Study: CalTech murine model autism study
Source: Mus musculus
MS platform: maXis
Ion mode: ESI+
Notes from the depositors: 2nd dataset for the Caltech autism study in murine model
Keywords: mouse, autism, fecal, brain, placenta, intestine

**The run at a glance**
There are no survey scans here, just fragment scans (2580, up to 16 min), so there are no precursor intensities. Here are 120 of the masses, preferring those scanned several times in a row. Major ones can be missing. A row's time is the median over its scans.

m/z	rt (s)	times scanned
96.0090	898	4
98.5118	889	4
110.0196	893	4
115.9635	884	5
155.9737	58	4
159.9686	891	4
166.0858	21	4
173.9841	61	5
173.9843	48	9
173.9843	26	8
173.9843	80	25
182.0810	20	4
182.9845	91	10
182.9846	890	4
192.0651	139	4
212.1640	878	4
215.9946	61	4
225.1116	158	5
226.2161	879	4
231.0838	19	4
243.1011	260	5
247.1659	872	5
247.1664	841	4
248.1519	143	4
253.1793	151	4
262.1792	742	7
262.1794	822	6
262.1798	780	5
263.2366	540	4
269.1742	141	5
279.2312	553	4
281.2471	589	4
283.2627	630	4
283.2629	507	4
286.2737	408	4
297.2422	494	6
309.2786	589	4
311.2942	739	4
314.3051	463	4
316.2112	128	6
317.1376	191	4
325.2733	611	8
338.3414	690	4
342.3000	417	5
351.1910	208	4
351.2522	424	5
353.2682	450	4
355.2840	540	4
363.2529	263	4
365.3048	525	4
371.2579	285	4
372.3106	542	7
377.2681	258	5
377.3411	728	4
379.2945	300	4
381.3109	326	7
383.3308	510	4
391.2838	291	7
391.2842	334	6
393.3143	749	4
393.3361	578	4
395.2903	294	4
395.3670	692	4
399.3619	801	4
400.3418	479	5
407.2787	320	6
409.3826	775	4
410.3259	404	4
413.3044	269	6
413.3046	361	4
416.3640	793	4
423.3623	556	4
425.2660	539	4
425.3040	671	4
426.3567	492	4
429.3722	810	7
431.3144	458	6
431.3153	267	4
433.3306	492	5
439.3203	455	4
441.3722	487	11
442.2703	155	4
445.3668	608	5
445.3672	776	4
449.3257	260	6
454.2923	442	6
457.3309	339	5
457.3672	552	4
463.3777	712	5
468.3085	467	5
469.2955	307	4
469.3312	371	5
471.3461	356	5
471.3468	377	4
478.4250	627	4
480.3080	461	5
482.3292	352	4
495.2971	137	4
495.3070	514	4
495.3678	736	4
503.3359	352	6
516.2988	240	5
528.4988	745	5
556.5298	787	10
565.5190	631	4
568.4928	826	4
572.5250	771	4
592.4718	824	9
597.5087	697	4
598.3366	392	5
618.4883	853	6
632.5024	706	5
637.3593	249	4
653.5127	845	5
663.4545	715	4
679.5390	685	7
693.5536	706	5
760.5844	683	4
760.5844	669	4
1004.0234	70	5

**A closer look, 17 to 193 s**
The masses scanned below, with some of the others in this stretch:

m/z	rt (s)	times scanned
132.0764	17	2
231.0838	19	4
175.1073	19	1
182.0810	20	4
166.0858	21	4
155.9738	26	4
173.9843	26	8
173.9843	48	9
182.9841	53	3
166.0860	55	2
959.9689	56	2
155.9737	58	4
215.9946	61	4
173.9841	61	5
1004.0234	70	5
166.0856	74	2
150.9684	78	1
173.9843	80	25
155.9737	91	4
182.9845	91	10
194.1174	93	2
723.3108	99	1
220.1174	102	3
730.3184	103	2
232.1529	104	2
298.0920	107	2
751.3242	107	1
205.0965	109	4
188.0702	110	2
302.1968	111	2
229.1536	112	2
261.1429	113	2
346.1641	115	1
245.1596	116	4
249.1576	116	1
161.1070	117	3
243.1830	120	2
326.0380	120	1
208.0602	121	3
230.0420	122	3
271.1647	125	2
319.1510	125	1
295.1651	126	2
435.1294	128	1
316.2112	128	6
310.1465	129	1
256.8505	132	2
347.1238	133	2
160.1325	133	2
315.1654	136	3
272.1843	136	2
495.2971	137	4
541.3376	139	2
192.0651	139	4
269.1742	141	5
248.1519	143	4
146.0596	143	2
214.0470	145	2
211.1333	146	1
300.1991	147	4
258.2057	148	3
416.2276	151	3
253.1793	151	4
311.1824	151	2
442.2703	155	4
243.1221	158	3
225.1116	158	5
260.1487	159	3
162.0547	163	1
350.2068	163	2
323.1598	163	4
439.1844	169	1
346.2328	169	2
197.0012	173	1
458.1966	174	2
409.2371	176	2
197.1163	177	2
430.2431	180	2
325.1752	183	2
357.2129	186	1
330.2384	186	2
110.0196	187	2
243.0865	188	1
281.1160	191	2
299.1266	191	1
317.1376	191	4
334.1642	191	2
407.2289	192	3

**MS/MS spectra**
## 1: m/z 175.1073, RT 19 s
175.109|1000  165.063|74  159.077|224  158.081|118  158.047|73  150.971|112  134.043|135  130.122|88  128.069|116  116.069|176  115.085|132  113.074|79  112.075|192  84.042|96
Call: Ion C7H15N2O3+, likely [M+H]+ of C7H14N2O3; structure open.

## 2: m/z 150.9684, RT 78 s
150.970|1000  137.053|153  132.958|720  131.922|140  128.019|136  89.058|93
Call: Losses from the precursor: H2O to 132.958. Formula candidates: C3H6Cl2NaO+ 0.11.

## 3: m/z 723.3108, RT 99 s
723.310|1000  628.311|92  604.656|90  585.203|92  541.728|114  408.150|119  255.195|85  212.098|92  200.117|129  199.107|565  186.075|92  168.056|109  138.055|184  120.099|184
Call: By mass alone: 168.056 C10H6N3+, 138.055 C7H8NO2+. Formula candidates: C35H47N8O5S2+ 0.09.

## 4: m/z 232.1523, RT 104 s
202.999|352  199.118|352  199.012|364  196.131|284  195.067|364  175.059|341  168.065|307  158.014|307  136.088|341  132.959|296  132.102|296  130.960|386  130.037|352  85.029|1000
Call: Losses from the precursor: 2 H2O to 196.131.

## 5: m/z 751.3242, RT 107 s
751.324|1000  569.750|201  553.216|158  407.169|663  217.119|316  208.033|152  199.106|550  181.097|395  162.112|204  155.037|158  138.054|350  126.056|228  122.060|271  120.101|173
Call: By mass alone: 162.112 C7H16NO3+, 122.060 C7H8NO+.

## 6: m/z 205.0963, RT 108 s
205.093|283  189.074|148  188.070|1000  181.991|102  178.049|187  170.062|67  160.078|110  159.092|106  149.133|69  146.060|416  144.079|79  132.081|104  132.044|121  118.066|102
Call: [M+H]+ of C11H12N2O2, probably Tryptophan, NC(Cc1c[nH]c2ccccc12)C(=O)O. (p = 0.87). Likely class: Indoles and derivatives. A better scan would help confirm this.
Candidates for C11H12N2O2 [M+H]+, with the chance of each: Tryptophan, NC(Cc1c[nH]c2ccccc12)C(=O)O: 0.87; something else: 0.13
Assigned peaks: 188.070 = C11H10NO2+ (loss of NH3); 159.092 = C10H11N2+ tryptophan immonium; 146.060 = C9H8NO+ (loss of C2H5NO); 132.081 = C9H10N+ (piece *Cc1c[nH]c2ccccc12); 132.044 = C8H6NO+ (loss of C3H7NO)

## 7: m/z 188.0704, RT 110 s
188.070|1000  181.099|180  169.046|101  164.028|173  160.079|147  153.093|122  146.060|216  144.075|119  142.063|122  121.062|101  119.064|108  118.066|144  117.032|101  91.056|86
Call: Elutes with scan 6, and together they fit one molecule, C11H12N2O2, as [M+H]+ there and [M+H-NH3]+ here. So this ion is probably C11H10NO2+.

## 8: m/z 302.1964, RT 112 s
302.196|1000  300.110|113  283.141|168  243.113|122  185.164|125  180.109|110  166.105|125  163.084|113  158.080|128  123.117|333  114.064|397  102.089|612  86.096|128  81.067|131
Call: Tentative composition C15H28NO5+. A better scan would help confirm this.

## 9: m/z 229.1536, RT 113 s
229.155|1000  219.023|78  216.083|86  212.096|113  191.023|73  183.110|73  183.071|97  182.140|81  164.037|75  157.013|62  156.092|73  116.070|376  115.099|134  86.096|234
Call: The ion is C11H21N2O3+. A better scan would help confirm this.

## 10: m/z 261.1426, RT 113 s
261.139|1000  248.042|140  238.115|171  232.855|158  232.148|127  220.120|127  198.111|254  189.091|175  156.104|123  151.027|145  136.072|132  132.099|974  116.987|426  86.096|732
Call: Losses from the precursor: C5H7NO3 to 132.099. By mass alone: 86.096 C5H12N+. Possible markers: 86.096 (leucine or isoleucine immonium).

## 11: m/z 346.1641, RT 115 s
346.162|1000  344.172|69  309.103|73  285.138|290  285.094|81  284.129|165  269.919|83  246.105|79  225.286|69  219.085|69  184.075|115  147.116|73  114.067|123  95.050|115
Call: By mass alone: 147.116 C11H15+.

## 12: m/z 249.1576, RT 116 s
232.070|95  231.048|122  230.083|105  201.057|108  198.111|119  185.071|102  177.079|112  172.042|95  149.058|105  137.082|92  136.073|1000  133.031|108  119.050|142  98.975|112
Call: Tentative composition C12H22N2NaO2+. This ion alone may not settle the call. (p = 0.53).
Assigned peaks: 136.073 = C6H11NNaO+; 119.050 = C8H7O+

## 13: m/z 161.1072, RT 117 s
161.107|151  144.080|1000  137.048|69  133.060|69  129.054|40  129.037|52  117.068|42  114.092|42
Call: [M+H]+ of C10H12N2; best candidate, uncertain: Tryptamine, NCCc1c[nH]c2ccccc12. A better scan would help confirm this. (p = 0.64).
Candidates for C10H12N2 [M+H]+, with the chance of each: Tryptamine, NCCc1c[nH]c2ccccc12: 0.64; something else: 0.36
Assigned peaks: 161.107 = C10H13N2+ (precursor); 144.080 = C10H10N+ (loss of NH3)

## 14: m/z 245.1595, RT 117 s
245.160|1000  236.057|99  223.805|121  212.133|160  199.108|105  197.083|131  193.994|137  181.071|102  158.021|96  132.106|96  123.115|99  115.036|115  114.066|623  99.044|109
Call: Tentative composition C10H21N4O3+. A better scan would help confirm this.

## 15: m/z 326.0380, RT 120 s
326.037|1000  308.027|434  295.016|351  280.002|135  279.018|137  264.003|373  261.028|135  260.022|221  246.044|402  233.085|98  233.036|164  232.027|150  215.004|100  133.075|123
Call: Tentative composition C11H12N5O3S2+. A better scan would help confirm this.

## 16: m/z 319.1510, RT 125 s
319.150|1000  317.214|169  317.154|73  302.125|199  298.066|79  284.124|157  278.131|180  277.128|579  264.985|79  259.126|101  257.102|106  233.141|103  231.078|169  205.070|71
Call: Losses from the precursor: NH3 to 302.125.

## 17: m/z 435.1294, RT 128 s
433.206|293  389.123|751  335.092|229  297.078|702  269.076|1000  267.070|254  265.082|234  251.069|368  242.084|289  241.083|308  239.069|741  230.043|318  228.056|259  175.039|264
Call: Losses from the precursor: CH2O2 to 389.123. Formula candidates: C22H19N4O6+ 0.58. Under C22H19N4O6+: assigned product ions: 389.123 C21H17N4O4+, 335.092 C21H11N4O+, 269.076 C11H13N2O6+, 265.082 C12H13N2O5+, 251.069 C16H11O3+, 239.069 C15H11O3+, 175.039 C10H7O3+.

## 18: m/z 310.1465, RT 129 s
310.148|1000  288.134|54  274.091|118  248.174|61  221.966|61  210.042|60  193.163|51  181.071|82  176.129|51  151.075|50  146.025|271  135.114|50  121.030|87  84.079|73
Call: By mass alone: 151.075 C9H11O2+.

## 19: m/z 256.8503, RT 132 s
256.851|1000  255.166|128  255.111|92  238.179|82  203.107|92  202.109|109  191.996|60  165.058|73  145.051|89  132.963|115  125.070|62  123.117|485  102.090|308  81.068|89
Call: No confident match or formula.

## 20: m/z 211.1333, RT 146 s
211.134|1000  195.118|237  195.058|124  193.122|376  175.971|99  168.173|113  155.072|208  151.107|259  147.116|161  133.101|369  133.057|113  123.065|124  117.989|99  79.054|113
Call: Losses from the precursor: H2O to 193.122. By mass alone: 133.101 C10H13+, 79.054 C6H7+.

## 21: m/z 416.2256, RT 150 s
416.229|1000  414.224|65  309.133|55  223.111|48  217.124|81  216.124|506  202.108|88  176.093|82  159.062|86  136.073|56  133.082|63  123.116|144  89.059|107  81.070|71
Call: By mass alone: 123.116 C9H15+, 81.070 C6H9+.

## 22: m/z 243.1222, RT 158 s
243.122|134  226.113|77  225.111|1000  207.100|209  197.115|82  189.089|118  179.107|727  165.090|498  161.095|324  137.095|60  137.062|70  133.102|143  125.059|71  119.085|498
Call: Ion C12H19O5+, likely [M+H]+ of C12H18O5; structure open. (p = 0.97).
Candidates for C12H18O5 [M+H]+, with the chance of each: O=C(O)CCC12CCCCC1(O)OC(=O)CC2: 0.10; O=C(O)CCC1(CCC(=O)O)CCCCC1=O: 0.09; O=C(O)CCCCC1C(=O)CCC1CC(=O)O (in silico): 0.07; CC1CCC(CC(=O)O)C(CCC(=O)O)C1=O: 0.05; 3-[3-(2-carboxyethyl)-2-oxocyclohexyl]propanoic acid, O=C(O)CCC1CCCC(CCC(=O)O)C1=O: 0.04; something else: 0.65
Assigned peaks: 243.122 = C12H19O5+ (precursor); 225.111 = C12H17O4+ (loss of H2O); 179.107 = C11H15O2+ (loss of CH2O2 + H2O); 165.090 = C10H13O2+ (loss of C2H6O3); 161.095 = C11H13O+; 125.059 = C7H9O2+; 119.085 = C9H11+

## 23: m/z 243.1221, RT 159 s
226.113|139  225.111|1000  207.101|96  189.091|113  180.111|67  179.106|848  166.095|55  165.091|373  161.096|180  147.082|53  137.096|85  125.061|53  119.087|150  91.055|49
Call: Ion C12H19O5+, likely [M+H]+ of C12H18O5; structure open. (p = 0.97).
Candidates for C12H18O5 [M+H]+, with the chance of each: O=C(O)CCC12CCCCC1(O)OC(=O)CC2: 0.10; O=C(O)CCC1(CCC(=O)O)CCCCC1=O: 0.09; O=C(O)CCCCC1C(=O)CCC1CC(=O)O (in silico): 0.07; CC1CCC(CC(=O)O)C(CCC(=O)O)C1=O: 0.05; 3-[3-(2-carboxyethyl)-2-oxocyclohexyl]propanoic acid, O=C(O)CCC1CCCC(CCC(=O)O)C1=O: 0.04; something else: 0.65
Assigned peaks: 225.111 = C12H17O4+ (loss of H2O); 207.101 = C12H15O3+ (loss of 2 H2O); 189.091 = C12H13O2+ (loss of 3 H2O); 179.106 = C11H15O2+ (loss of CH2O2 + H2O); 165.091 = C10H13O2+ (loss of C2H6O3); 161.096 = C11H13O+; 137.096 = C9H13O+; 91.055 = C7H7+

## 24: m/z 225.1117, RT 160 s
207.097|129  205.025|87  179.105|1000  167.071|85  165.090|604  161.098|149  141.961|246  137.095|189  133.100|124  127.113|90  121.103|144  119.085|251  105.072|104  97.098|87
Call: Appears at about the same time as scan 22, and together they fit one molecule, C12H18O5, as [M+H]+ there and [M+H-H2O]+ here. That would make the ion C12H17O4+.
Assigned peaks: 179.105 = C11H15O2+ (loss of CH2O2); 167.071 = C9H11O3+ (loss of C3H6O); 165.090 = C10H13O2+ (loss of C2H4O2); 133.100 = C10H13+ (loss of C2H4O4); 119.085 = C9H11+

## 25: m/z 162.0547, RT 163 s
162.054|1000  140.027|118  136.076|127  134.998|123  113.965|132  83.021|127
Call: Tentative composition C9H8NO2+.

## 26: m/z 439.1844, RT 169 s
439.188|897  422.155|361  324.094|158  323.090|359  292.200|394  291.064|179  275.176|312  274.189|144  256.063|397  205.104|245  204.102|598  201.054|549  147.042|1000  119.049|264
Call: No confident match or formula.

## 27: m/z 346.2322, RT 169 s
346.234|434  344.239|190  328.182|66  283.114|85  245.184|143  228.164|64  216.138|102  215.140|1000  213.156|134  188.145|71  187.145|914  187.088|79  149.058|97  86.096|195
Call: Tentative composition C16H32N3O5+. A better scan would help confirm this.

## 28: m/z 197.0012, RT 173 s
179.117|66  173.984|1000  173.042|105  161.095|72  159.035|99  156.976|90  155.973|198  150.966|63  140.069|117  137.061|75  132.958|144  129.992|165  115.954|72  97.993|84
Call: Likely inorganic or metal-containing ion. A better scan would help confirm this. (p = 0.74)

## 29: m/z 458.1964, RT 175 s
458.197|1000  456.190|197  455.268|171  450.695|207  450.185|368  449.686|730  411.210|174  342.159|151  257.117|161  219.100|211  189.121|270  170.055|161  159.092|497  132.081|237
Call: By mass alone: 159.092 C10H11N2+, 132.081 C9H10N+. Possible markers: 159.092 (tryptophan immonium).

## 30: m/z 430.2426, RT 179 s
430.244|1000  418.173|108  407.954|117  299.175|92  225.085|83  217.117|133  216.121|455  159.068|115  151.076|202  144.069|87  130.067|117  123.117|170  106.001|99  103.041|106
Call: Tentative composition C21H36NO8+.

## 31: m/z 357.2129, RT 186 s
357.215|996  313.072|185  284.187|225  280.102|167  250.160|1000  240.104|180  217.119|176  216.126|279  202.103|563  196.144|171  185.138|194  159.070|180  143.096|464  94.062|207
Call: Unassigned.

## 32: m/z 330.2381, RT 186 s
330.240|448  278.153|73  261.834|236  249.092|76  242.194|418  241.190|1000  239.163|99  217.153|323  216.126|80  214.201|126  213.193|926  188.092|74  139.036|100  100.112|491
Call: Ion C16H32N3O4+, likely [M+H]+ of C16H31N3O4; structure open. (p = 0.81).
Assigned peaks: 330.240 = C16H32N3O4+ (precursor); 241.190 = C13H25N2O2+ (loss of C3H7NO2); 239.163 = C14H23O3+ (loss of C2H9N3O); 217.153 = C10H21N2O3+; 100.112 = C6H14N+

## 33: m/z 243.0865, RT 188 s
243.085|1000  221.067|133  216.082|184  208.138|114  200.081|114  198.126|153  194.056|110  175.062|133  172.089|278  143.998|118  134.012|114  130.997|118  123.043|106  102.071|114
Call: Losses from the precursor: HNCO to 200.081. By mass alone: 123.043 C7H7O2+.

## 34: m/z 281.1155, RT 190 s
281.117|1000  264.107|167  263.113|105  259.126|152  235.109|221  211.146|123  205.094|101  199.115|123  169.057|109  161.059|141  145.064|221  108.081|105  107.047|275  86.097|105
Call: Losses from the precursor: CH2O2 to 235.109. By mass alone: 108.081 C7H10N+.

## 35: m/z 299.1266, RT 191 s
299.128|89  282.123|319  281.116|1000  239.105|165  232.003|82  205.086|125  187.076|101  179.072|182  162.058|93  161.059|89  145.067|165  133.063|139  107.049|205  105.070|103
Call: [M+H]+ of C18H18O4; best candidate, uncertain: Enterolactone, O=C1OCC(Cc2cccc(O)c2)C1Cc1cccc(O)c1. (p = 0.56).
Candidates for C18H18O4 [M+H]+, with the chance of each: Enterolactone, O=C1OCC(Cc2cccc(O)c2)C1Cc1cccc(O)c1: 0.56; O=C(O)CCc1ccc2c(c1)CCC(c1ccc(O)cc1)O2 (in silico): 0.03; something else: 0.41
Assigned peaks: 299.128 = C18H19O4+ (precursor); 282.123 = C18H18O3+•; 281.116 = C18H17O3+ (loss of H2O); 205.086 = C12H13O3+ (loss of C6H6O); 187.076 = C12H11O2+; 161.059 = C10H9O2+; 107.049 = C7H7O+; 105.070 = C8H9+

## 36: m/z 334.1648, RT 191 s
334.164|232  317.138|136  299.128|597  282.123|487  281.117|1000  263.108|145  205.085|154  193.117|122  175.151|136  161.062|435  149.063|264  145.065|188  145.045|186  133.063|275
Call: The ion is C18H24NO5+. (p = 0.94).
Candidates for C18H20O5 [M+NH4]+, with the chance of each: Pochonin F, CC1CC=CC(O)CC=CC(=O)Cc2cccc(O)c2C(=O)O1: 0.10; something else: 0.90
Assigned peaks: 334.164 = C18H24NO5+ (precursor); 317.138 = C18H21O5+ (loss of NH3); 299.128 = C18H19O4+ (loss of H2O + NH3); 281.117 = C18H17O3+ (loss of 2 H2O + NH3); 205.085 = C12H13O3+; 145.065 = C10H9O+

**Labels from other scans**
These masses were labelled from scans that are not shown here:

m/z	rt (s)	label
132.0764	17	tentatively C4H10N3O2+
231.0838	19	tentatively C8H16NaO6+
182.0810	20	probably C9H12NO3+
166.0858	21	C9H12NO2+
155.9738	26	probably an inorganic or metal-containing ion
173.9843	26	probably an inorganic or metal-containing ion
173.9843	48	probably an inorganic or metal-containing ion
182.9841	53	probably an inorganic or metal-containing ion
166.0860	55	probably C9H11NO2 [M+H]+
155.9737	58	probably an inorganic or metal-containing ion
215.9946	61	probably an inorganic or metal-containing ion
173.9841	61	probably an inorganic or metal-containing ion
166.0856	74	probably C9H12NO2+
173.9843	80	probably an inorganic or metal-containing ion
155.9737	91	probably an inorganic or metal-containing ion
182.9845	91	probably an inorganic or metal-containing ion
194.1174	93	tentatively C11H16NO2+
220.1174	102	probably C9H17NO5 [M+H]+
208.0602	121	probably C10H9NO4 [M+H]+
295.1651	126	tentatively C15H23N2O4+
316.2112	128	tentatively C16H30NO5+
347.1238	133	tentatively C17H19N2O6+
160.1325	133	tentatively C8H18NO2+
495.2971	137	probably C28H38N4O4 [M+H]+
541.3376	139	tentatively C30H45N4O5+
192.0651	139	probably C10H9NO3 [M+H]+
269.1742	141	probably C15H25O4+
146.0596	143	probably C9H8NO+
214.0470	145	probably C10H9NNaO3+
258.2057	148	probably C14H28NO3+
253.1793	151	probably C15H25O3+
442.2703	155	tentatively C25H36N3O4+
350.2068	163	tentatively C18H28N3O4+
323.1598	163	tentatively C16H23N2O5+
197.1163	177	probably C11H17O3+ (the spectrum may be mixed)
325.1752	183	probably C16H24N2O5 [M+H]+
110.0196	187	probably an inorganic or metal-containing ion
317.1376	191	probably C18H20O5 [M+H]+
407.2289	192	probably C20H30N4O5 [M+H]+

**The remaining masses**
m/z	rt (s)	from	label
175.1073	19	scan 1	probably C7H14N2O3 [M+H]+
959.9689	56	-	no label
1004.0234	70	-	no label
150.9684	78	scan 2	no label
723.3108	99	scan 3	no label
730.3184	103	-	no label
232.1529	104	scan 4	no label
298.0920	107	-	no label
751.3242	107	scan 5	no label
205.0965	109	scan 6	likely Tryptophan, C11H12N2O2 [M+H]+
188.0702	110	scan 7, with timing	probably [M+H-NH3]+ of the molecule that gives 205.0965 (likely Tryptophan)
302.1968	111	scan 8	tentatively C15H28NO5+
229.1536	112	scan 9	probably C11H21N2O3+
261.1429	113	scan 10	no label
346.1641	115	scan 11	no label
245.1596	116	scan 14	tentatively C10H21N4O3+
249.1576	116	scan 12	tentatively C12H22N2NaO2+
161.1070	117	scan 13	tentatively Tryptamine, C10H12N2 [M+H]+
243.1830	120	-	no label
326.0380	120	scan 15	tentatively C11H12N5O3S2+
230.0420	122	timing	probably [M+Na]+ of the molecule that gives 208.0602 (C10H9NO4)
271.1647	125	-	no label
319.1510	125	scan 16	no label
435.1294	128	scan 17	no label
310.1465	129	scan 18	no label
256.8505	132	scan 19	no label
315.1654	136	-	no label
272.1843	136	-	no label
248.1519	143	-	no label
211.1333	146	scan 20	no label
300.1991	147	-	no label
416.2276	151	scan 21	no label
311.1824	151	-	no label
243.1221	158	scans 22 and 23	probably C12H18O5 [M+H]+
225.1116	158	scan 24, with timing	probably [M+H-H2O]+ of the molecule that gives 243.1221 (C12H18O5)
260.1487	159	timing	probably [M+NH4]+ of the molecule that gives 243.1221 (C12H18O5)
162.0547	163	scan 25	tentatively C9H8NO2+
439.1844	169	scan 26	no label
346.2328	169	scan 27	tentatively C16H32N3O5+
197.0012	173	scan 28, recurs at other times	probably an inorganic or metal-containing ion (perhaps background, or a peak's tail)
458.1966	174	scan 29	no label
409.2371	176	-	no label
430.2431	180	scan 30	tentatively C21H36NO8+
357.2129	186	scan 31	no label
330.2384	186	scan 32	probably C16H31N3O4 [M+H]+
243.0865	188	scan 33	no label
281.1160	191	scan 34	no label
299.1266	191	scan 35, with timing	tentatively Enterolactone, C18H18O4 [M+H]+, though it may just be [M+H-H2O]+ of the molecule that gives 317.1376 (C18H20O5)
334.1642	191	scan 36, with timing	probably [M+NH4]+ of the molecule that gives 317.1376 (C18H20O5)

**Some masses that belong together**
- At 109 s, 2 masses probably come from one molecule, likely Tryptophan (C11H12N2O2): 205.0965 [M+H]+ and 188.0702 [M+H-NH3]+.
- At 121 s, 2 masses probably come from one molecule, C10H9NO4: 208.0602 [M+H]+ and 230.0420 [M+Na]+.
- At 158 s, 3 masses probably come from one molecule, C12H18O5: 243.1221 [M+H]+, 260.1487 [M+NH4]+ and 225.1116 [M+H-H2O]+.
- At 191 s, 2 masses probably come from one molecule, C18H20O5: 317.1376 [M+H]+ and 334.1642 [M+NH4]+.